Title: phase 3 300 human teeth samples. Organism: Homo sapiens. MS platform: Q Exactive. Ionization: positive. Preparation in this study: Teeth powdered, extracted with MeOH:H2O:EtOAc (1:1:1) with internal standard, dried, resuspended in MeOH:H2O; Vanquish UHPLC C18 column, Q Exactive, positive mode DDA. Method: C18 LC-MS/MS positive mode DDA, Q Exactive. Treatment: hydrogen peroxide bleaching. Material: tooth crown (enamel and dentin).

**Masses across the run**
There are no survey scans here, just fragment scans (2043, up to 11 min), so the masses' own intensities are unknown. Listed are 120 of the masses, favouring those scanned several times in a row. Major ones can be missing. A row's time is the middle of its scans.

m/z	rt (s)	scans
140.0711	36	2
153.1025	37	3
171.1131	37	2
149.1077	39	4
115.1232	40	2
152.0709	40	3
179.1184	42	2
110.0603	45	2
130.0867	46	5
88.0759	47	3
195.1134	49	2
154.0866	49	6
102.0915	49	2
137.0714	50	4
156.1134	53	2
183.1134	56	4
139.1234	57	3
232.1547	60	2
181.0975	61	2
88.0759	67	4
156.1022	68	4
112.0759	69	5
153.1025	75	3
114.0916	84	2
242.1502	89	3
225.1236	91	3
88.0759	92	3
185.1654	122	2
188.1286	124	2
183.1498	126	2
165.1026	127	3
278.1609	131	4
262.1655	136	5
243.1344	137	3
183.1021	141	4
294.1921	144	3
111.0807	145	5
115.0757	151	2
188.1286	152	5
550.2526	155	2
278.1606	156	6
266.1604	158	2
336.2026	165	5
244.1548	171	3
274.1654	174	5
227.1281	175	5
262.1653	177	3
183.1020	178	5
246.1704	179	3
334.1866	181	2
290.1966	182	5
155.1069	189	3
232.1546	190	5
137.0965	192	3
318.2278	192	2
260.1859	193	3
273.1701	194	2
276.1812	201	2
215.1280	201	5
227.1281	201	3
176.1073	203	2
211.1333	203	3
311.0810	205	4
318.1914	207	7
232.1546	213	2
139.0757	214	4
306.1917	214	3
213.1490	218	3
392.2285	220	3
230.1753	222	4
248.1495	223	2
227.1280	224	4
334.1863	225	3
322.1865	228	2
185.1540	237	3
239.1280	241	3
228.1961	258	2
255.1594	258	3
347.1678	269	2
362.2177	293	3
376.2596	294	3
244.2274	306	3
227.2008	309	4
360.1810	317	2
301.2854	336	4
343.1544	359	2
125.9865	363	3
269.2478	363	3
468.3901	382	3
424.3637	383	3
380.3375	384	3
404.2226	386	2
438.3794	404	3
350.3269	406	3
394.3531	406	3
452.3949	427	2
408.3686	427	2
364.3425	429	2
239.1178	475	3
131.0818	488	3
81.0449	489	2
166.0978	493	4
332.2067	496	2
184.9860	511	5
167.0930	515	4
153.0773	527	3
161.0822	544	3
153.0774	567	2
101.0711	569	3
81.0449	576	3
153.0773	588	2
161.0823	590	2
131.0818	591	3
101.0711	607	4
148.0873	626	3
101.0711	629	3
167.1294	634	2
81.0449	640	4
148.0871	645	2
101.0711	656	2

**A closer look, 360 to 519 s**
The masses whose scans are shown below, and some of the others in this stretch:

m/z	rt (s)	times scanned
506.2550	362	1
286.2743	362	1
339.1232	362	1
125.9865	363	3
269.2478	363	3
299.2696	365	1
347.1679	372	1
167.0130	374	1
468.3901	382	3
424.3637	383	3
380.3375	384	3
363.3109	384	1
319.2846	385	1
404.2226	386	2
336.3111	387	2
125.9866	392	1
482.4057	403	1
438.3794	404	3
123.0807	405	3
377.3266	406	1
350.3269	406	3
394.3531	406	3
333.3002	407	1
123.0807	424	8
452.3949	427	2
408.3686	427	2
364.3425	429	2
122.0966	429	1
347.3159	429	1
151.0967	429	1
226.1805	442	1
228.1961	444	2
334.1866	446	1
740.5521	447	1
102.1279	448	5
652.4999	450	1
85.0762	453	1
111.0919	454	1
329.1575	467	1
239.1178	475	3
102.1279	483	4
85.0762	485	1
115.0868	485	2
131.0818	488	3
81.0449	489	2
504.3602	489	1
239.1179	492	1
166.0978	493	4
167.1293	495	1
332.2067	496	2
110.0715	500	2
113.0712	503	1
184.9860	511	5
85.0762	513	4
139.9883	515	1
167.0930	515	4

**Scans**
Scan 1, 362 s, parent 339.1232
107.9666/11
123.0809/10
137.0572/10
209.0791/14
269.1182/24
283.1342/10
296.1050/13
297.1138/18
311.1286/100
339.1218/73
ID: The ion is C20H19O5+. (p = 0.97).
Peak formulas, by exact mass:
  123.0809 C8H11O+
  269.1182 C17H17O3+ loss of C3H2O2
  283.1342 C18H19O3+ loss of C2O2
  296.1050 C18H16O4+•
  297.1138 C18H17O4+ loss of C2H2O
  311.1286 C19H19O4+ loss of CO
  339.1218 C20H19O5+ (precursor)

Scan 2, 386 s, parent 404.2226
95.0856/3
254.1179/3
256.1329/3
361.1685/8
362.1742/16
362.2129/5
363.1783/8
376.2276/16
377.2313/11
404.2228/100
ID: Likely formula C26H29NO3 ([M+H]+, ion C26H30NO3+). (p = 0.92).
Peak formulas, by exact mass:
  95.0856 C7H11+
  254.1179 C16H16NO2+
  361.1685 C23H23NO3+•
  362.2129 C24H28NO2+ loss of C2H2O
  376.2276 C25H30NO2+ loss of CO
  404.2228 C26H30NO3+ (precursor)

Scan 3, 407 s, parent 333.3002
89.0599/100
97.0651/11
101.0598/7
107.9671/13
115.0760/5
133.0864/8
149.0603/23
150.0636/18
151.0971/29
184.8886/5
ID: [M+H]+ of C19H40O4; a weak lead is 2-[2-(2-tridecoxyethoxy)ethoxy]ethanol, CCCCCCCCCCCCCOCCOCCOCCO or something close to it. (p = 0.67). Likely class: Organooxygen compounds.
Peak formulas, by exact mass:
  97.0651 C6H9O+
  101.0598 C5H9O2+
  115.0760 C6H11O2+
  151.0971 C6H15O4+

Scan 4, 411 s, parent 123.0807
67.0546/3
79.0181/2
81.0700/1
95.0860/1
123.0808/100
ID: Likely formula C8H10O ([M+H]+, ion C8H11O+). (p = 0.89).
Peak formulas, by exact mass:
  67.0546 C5H7+ loss of C3H4O
  79.0181 C5H3O+ loss of C3H8
  81.0700 C6H9+ loss of C2H2O
  95.0860 C7H11+ loss of CO
  123.0808 C8H11O+ (precursor)
Ranked candidates for C8H10O [M+H]+:
  0.08 3-methylbicyclo[2.2.1]hept-5-en-2-one, CC1C(=O)C2C=CC1C2
  0.07 2-Phenylethanol, OCCc1ccccc1
  0.05 5,5-dimethyl-7-oxabicyclo[2.2.1]hepta-1(6),2-diene, CC1(C)C=C2C=CC1O2
  0.04 5-methylbicyclo[2.2.1]hept-2-en-7-one, CC1CC2C=CC1C2=O
  0.76 not listed

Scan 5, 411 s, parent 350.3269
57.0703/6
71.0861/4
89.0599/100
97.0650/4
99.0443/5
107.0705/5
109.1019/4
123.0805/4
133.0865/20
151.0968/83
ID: Elutes with scan 3, and together they fit one molecule, C19H40O4, as [M+H]+ there and [M+NH4]+ here. [M+NH4]+ of C19H40O4; a weak lead is 2-[2-(2-tridecoxyethoxy)ethoxy]ethanol, CCCCCCCCCCCCCOCCOCCOCCO or something close to it. (p = 0.56). Likely class: Organooxygen compounds.
Peak formulas, by exact mass:
  57.0703 C4H9+
  71.0861 C5H11+
  97.0650 C6H9O+
  99.0443 C5H7O2+
  107.0705 C4H11O3+
  109.1019 C8H13+
  151.0968 C6H15O4+

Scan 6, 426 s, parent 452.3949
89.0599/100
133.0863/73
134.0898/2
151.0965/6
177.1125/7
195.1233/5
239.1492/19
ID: Likely CCCCCCCCCCCCCCOCCOCCOCCOCCOCCO or a close isomer (C24H50O6, [M+NH4]+). (p = 0.74). Likely class: Organooxygen compounds.
Peak formulas, by exact mass:
  151.0965 C6H15O4+
  195.1233 C8H19O5+
  239.1492 C10H23O6+

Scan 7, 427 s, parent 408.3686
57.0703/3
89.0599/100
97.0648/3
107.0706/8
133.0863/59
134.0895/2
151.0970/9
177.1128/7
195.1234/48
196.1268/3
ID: [M+NH4]+ of C22H46O5; a weak lead is 2-[2-[2-(2-tetradecoxyethoxy)ethoxy]ethoxy]ethanol, CCCCCCCCCCCCCCOCCOCCOCCOCCO or something close to it. (p = 0.65). Likely class: Organooxygen compounds.
Peak formulas, by exact mass:
  107.0706 C4H11O3+
  151.0970 C6H15O4+
  195.1234 C8H19O5+

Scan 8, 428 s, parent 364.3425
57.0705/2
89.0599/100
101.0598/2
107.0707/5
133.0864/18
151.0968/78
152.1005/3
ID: [M+NH4]+ of C20H42O4; a weak lead is 2-[2-(2-tetradecoxyethoxy)ethoxy]ethanol, CCCCCCCCCCCCCCOCCOCCOCCO or something close to it. (p = 0.60). Likely class: Organooxygen compounds.
Peak formulas, by exact mass:
  107.0707 C4H11O3+
  151.0968 C6H15O4+

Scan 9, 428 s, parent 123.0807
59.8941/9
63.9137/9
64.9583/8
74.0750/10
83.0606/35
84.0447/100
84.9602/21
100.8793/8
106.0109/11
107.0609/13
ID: The ion is C8H11O+. A better scan would help confirm this. Some main peaks are unassigned, so the spectrum may be mixed.

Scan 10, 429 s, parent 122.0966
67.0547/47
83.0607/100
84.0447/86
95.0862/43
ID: Best ion formula, uncertain: C8H12N+. Some main peaks are unassigned, so the spectrum may be mixed.

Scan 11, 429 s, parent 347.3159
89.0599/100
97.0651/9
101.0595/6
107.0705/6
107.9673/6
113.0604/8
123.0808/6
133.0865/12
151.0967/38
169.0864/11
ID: Appears at about the same time as scan 8, and together they fit one molecule, C20H42O4, as [M+NH4]+ there and [M+H]+ here. [M+H]+ of C20H42O4; a weak lead is 2-[2-(2-tetradecoxyethoxy)ethoxy]ethanol, CCCCCCCCCCCCCCOCCOCCOCCO or something close to it. (p = 0.55). Likely class: Organooxygen compounds.
Peak formulas, by exact mass:
  97.0651 C6H9O+
  101.0595 C5H9O2+
  107.0705 C4H11O3+
  113.0604 C6H9O2+
  123.0808 C8H11O+
  151.0967 C6H15O4+

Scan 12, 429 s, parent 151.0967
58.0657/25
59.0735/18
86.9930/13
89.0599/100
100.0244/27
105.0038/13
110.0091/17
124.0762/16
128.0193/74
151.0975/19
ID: [M+H]+ of C6H14O4, probably Triethylene glycol, OCCOCCOCCO. Some main peaks are unassigned, so the spectrum may be mixed.

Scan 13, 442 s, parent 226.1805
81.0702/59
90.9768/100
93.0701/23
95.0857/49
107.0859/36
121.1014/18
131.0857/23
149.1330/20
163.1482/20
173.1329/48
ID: The ion is C13H24NO2+. (p = 1.00).
Peak formulas, by exact mass:
  81.0702 C6H9+
  93.0701 C7H9+
  95.0857 C7H11+
  107.0859 C8H11+
  121.1014 C9H13+
  131.0857 C10H11+
  149.1330 C11H17+ loss of C2H7NO2
  163.1482 C12H19+ loss of CH5NO2
  173.1329 C13H17+ loss of 2 H2O + NH3

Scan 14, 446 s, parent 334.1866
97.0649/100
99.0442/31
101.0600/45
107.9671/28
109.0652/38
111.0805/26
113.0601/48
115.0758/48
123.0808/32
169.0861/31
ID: Likely formula C15H24O7 ([M+NH4]+, ion C15H28NO7+). (p = 0.87).
Peak formulas, by exact mass:
  97.0649 C6H9O+
  99.0442 C5H7O2+
  101.0600 C5H9O2+
  109.0652 C7H9O+
  111.0805 C7H11O+
  113.0601 C6H9O2+
  115.0758 C6H11O2+
  123.0808 C8H11O+
  169.0861 C9H13O3+
Ranked candidates for C15H24O7 [M+NH4]+:
  0.11 CC1(C)OCC(C2OC(C)(C)OC2C2OC(C)(C)OC2=O)O1
  0.89 not listed

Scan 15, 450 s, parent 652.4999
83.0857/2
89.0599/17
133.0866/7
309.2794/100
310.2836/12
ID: [M+NH4]+ of C34H66O10; a weak lead is CCCCCCCCC=CCCCCCCCC(=O)OCCOCCOCCOCCOCCOCCOCCOCCO or something close to it. (p = 0.59). Likely class: Fatty Acyls.
Peak formulas, by exact mass:
  309.2794 C20H37O2+

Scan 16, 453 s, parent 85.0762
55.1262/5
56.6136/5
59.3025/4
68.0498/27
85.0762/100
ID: Likely formula C4H8N2 ([M+H]+, ion C4H9N2+). A better scan would help confirm this. (p = 0.82).
Peak formulas, by exact mass:
  68.0498 C4H6N+ loss of NH3
  85.0762 C4H9N2+ (precursor)

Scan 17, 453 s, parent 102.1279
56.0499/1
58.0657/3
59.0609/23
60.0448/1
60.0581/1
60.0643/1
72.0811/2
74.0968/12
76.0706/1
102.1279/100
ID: The ion is C6H16N+.

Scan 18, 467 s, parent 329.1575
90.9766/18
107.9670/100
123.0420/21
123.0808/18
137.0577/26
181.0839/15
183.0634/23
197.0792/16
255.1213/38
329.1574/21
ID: Tentative formulas, best first: C20H25O2S+ 0.23. Low-mass fragments fit 123.0808 C8H11O+.

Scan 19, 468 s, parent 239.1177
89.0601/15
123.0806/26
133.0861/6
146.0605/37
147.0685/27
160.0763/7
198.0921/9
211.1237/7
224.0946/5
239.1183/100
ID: Likely formula C15H14N2O ([M+H]+, ion C15H15N2O+). A better scan would help confirm this. (p = 0.71).
Peak formulas, by exact mass:
  123.0806 C8H11O+
  146.0605 C9H8NO+ loss of C6H7N
  147.0685 C9H9NO+•
  160.0763 C10H10NO+ loss of C5H5N
  198.0921 C13H12NO+ loss of C2H3N
  211.1237 C14H15N2+ loss of CO
  224.0946 C14H12N2O+•
  239.1183 C15H15N2O+ (precursor)

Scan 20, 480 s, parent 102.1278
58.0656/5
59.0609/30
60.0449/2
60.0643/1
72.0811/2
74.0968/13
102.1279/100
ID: The ion is C6H16N+.

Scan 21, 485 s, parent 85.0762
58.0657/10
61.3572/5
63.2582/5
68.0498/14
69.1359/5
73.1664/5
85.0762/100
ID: Likely formula C4H8N2 ([M+H]+, ion C4H9N2+). (p = 0.71).
Peak formulas, by exact mass:
  58.0657 C3H8N+ loss of HCN
  68.0498 C4H6N+ loss of NH3
  85.0762 C4H9N2+ (precursor)
Ranked candidates for C4H8N2 [M+H]+:
  0.06 4-aminobutanenitrile, N#CCCCN
  0.04 2-methylpropane-1,3-diimine, CC(C=N)C=N
  0.90 not listed

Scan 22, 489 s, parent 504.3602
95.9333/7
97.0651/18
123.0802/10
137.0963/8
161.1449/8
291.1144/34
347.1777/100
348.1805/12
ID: Low-mass fragments fit 137.0963 C9H13O+, 97.0651 C6H9O+.

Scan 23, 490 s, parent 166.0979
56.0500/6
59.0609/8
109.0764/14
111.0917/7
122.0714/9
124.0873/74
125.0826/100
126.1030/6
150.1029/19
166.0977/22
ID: The ion is C8H12N3O+. A better scan would help confirm this.

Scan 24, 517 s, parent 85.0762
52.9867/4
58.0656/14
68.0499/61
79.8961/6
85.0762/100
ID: Likely formula C4H8N2 ([M+H]+, ion C4H9N2+). (p = 0.91).
Peak formulas, by exact mass:
  58.0656 C3H8N+ loss of HCN
  68.0499 C4H6N+ loss of NH3
  85.0762 C4H9N2+ (precursor)

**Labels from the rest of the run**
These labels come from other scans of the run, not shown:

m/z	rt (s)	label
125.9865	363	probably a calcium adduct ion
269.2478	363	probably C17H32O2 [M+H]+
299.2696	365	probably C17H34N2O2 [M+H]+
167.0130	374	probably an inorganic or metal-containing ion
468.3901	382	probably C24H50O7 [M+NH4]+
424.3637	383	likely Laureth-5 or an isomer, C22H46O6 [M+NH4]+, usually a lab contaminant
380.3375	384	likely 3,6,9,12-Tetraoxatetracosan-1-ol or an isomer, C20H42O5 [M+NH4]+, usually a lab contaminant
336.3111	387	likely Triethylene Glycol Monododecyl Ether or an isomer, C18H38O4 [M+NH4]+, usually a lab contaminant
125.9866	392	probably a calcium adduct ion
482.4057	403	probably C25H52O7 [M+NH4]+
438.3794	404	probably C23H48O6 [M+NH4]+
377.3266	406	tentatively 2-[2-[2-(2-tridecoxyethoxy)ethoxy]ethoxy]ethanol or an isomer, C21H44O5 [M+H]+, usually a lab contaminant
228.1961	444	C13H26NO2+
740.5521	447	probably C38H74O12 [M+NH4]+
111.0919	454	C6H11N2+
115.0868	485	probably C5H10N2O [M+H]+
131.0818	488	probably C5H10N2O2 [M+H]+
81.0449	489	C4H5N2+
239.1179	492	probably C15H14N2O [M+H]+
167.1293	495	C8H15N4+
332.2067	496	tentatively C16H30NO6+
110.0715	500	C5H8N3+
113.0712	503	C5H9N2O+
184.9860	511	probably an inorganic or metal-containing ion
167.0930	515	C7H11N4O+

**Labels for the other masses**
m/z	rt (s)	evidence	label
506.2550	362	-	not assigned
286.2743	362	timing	probably [M+NH4]+ of the molecule that gives 269.2478 (C17H32O2)
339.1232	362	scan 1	C20H19O5+
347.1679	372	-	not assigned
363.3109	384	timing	probably [M+H]+ of the molecule that gives 380.3375 (likely 3,6,9,12-Tetraoxatetracosan-1-ol or an isomer), usually a lab contaminant
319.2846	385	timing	probably [M+H]+ of the molecule that gives 336.3111 (likely Triethylene Glycol Monododecyl Ether or an isomer), usually a lab contaminant
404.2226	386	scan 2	probably C26H29NO3 [M+H]+
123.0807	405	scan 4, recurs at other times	probably C8H10O [M+H]+ (perhaps background, or a peak's tail)
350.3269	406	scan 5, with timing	probably [M+NH4]+ of the molecule that gives 333.3002 (tentatively 2-[2-(2-tridecoxyethoxy)ethoxy]ethanol or an isomer), usually a lab contaminant
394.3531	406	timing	probably [M+NH4]+ of the molecule that gives 377.3266 (C21H44O5), usually a lab contaminant
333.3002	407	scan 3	tentatively 2-[2-(2-tridecoxyethoxy)ethoxy]ethanol or an isomer, C19H40O4 [M+H]+, usually a lab contaminant
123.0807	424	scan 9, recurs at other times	probably C8H11O+ (the spectrum may be mixed) (perhaps background, or a peak's tail)
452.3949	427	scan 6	likely CCCCCCCCCCCCCCOCCOCCOCCOCCOCCO or an isomer, C24H50O6 [M+NH4]+, usually a lab contaminant
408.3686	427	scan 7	tentatively 2-[2-[2-(2-tetradecoxyethoxy)ethoxy]ethoxy]ethanol or an isomer, C22H46O5 [M+NH4]+, usually a lab contaminant
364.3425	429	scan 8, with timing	probably [M+NH4]+ of the molecule that gives 347.3159 (tentatively 2-[2-(2-tetradecoxyethoxy)ethoxy]ethanol or an isomer), usually a lab contaminant
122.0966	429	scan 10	tentatively C8H12N+ (the spectrum may be mixed)
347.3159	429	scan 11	tentatively 2-[2-(2-tetradecoxyethoxy)ethoxy]ethanol or an isomer, C20H42O4 [M+H]+, usually a lab contaminant
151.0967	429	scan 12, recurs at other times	likely Triethylene glycol, C6H14O4 [M+H]+ (the spectrum may be mixed), usually a lab contaminant (perhaps background, or a peak's tail)
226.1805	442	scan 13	C13H24NO2+
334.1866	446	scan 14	probably C15H24O7 [M+NH4]+
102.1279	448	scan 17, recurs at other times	probably C6H16N+ (perhaps background, or a peak's tail)
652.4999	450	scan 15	tentatively CCCCCCCCC=CCCCCCCCC(=O)OCCOCCOCCOCCOCCOCCOCCOCCO or an isomer, C34H66O10 [M+NH4]+, usually a lab contaminant
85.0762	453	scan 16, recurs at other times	probably C4H8N2 [M+H]+ (perhaps background, or a peak's tail)
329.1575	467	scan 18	not assigned
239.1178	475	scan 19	probably C15H14N2O [M+H]+
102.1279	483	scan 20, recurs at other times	probably C6H16N+ (perhaps background, or a peak's tail)
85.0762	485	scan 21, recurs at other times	probably C4H8N2 [M+H]+ (perhaps background, or a peak's tail)
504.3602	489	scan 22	not assigned
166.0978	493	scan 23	probably C8H12N3O+
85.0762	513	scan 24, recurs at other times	probably C4H8N2 [M+H]+ (perhaps background, or a peak's tail)
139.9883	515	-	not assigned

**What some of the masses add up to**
- At 363 s, 2 masses probably come from one molecule, C17H32O2: 269.2478 [M+H]+ and 286.2743 [M+NH4]+.
- At 384 s, 2 masses probably come from one molecule, likely 3,6,9,12-Tetraoxatetracosan-1-ol or an isomer (C20H42O5), usually a lab contaminant: 380.3375 [M+NH4]+ and 363.3109 [M+H]+.
- At 387 s, 2 masses probably come from one molecule, likely Triethylene Glycol Monododecyl Ether or an isomer (C18H38O4), usually a lab contaminant: 336.3111 [M+NH4]+ and 319.2846 [M+H]+.
- At 406 s, 2 masses probably come from one molecule, tentatively 2-[2-[2-(2-tridecoxyethoxy)ethoxy]ethoxy]ethanol or an isomer (C21H44O5), usually a lab contaminant: 377.3266 [M+H]+ and 394.3531 [M+NH4]+.
- At 407 s, 2 masses probably come from one molecule, tentatively 2-[2-(2-tridecoxyethoxy)ethoxy]ethanol or an isomer (C19H40O4), usually a lab contaminant: 333.3002 [M+H]+ and 350.3269 [M+NH4]+.
- At 429 s, 2 masses probably come from one molecule, tentatively 2-[2-(2-tetradecoxyethoxy)ethoxy]ethanol or an isomer (C20H42O4), usually a lab contaminant: 347.3159 [M+H]+ and 364.3425 [M+NH4]+.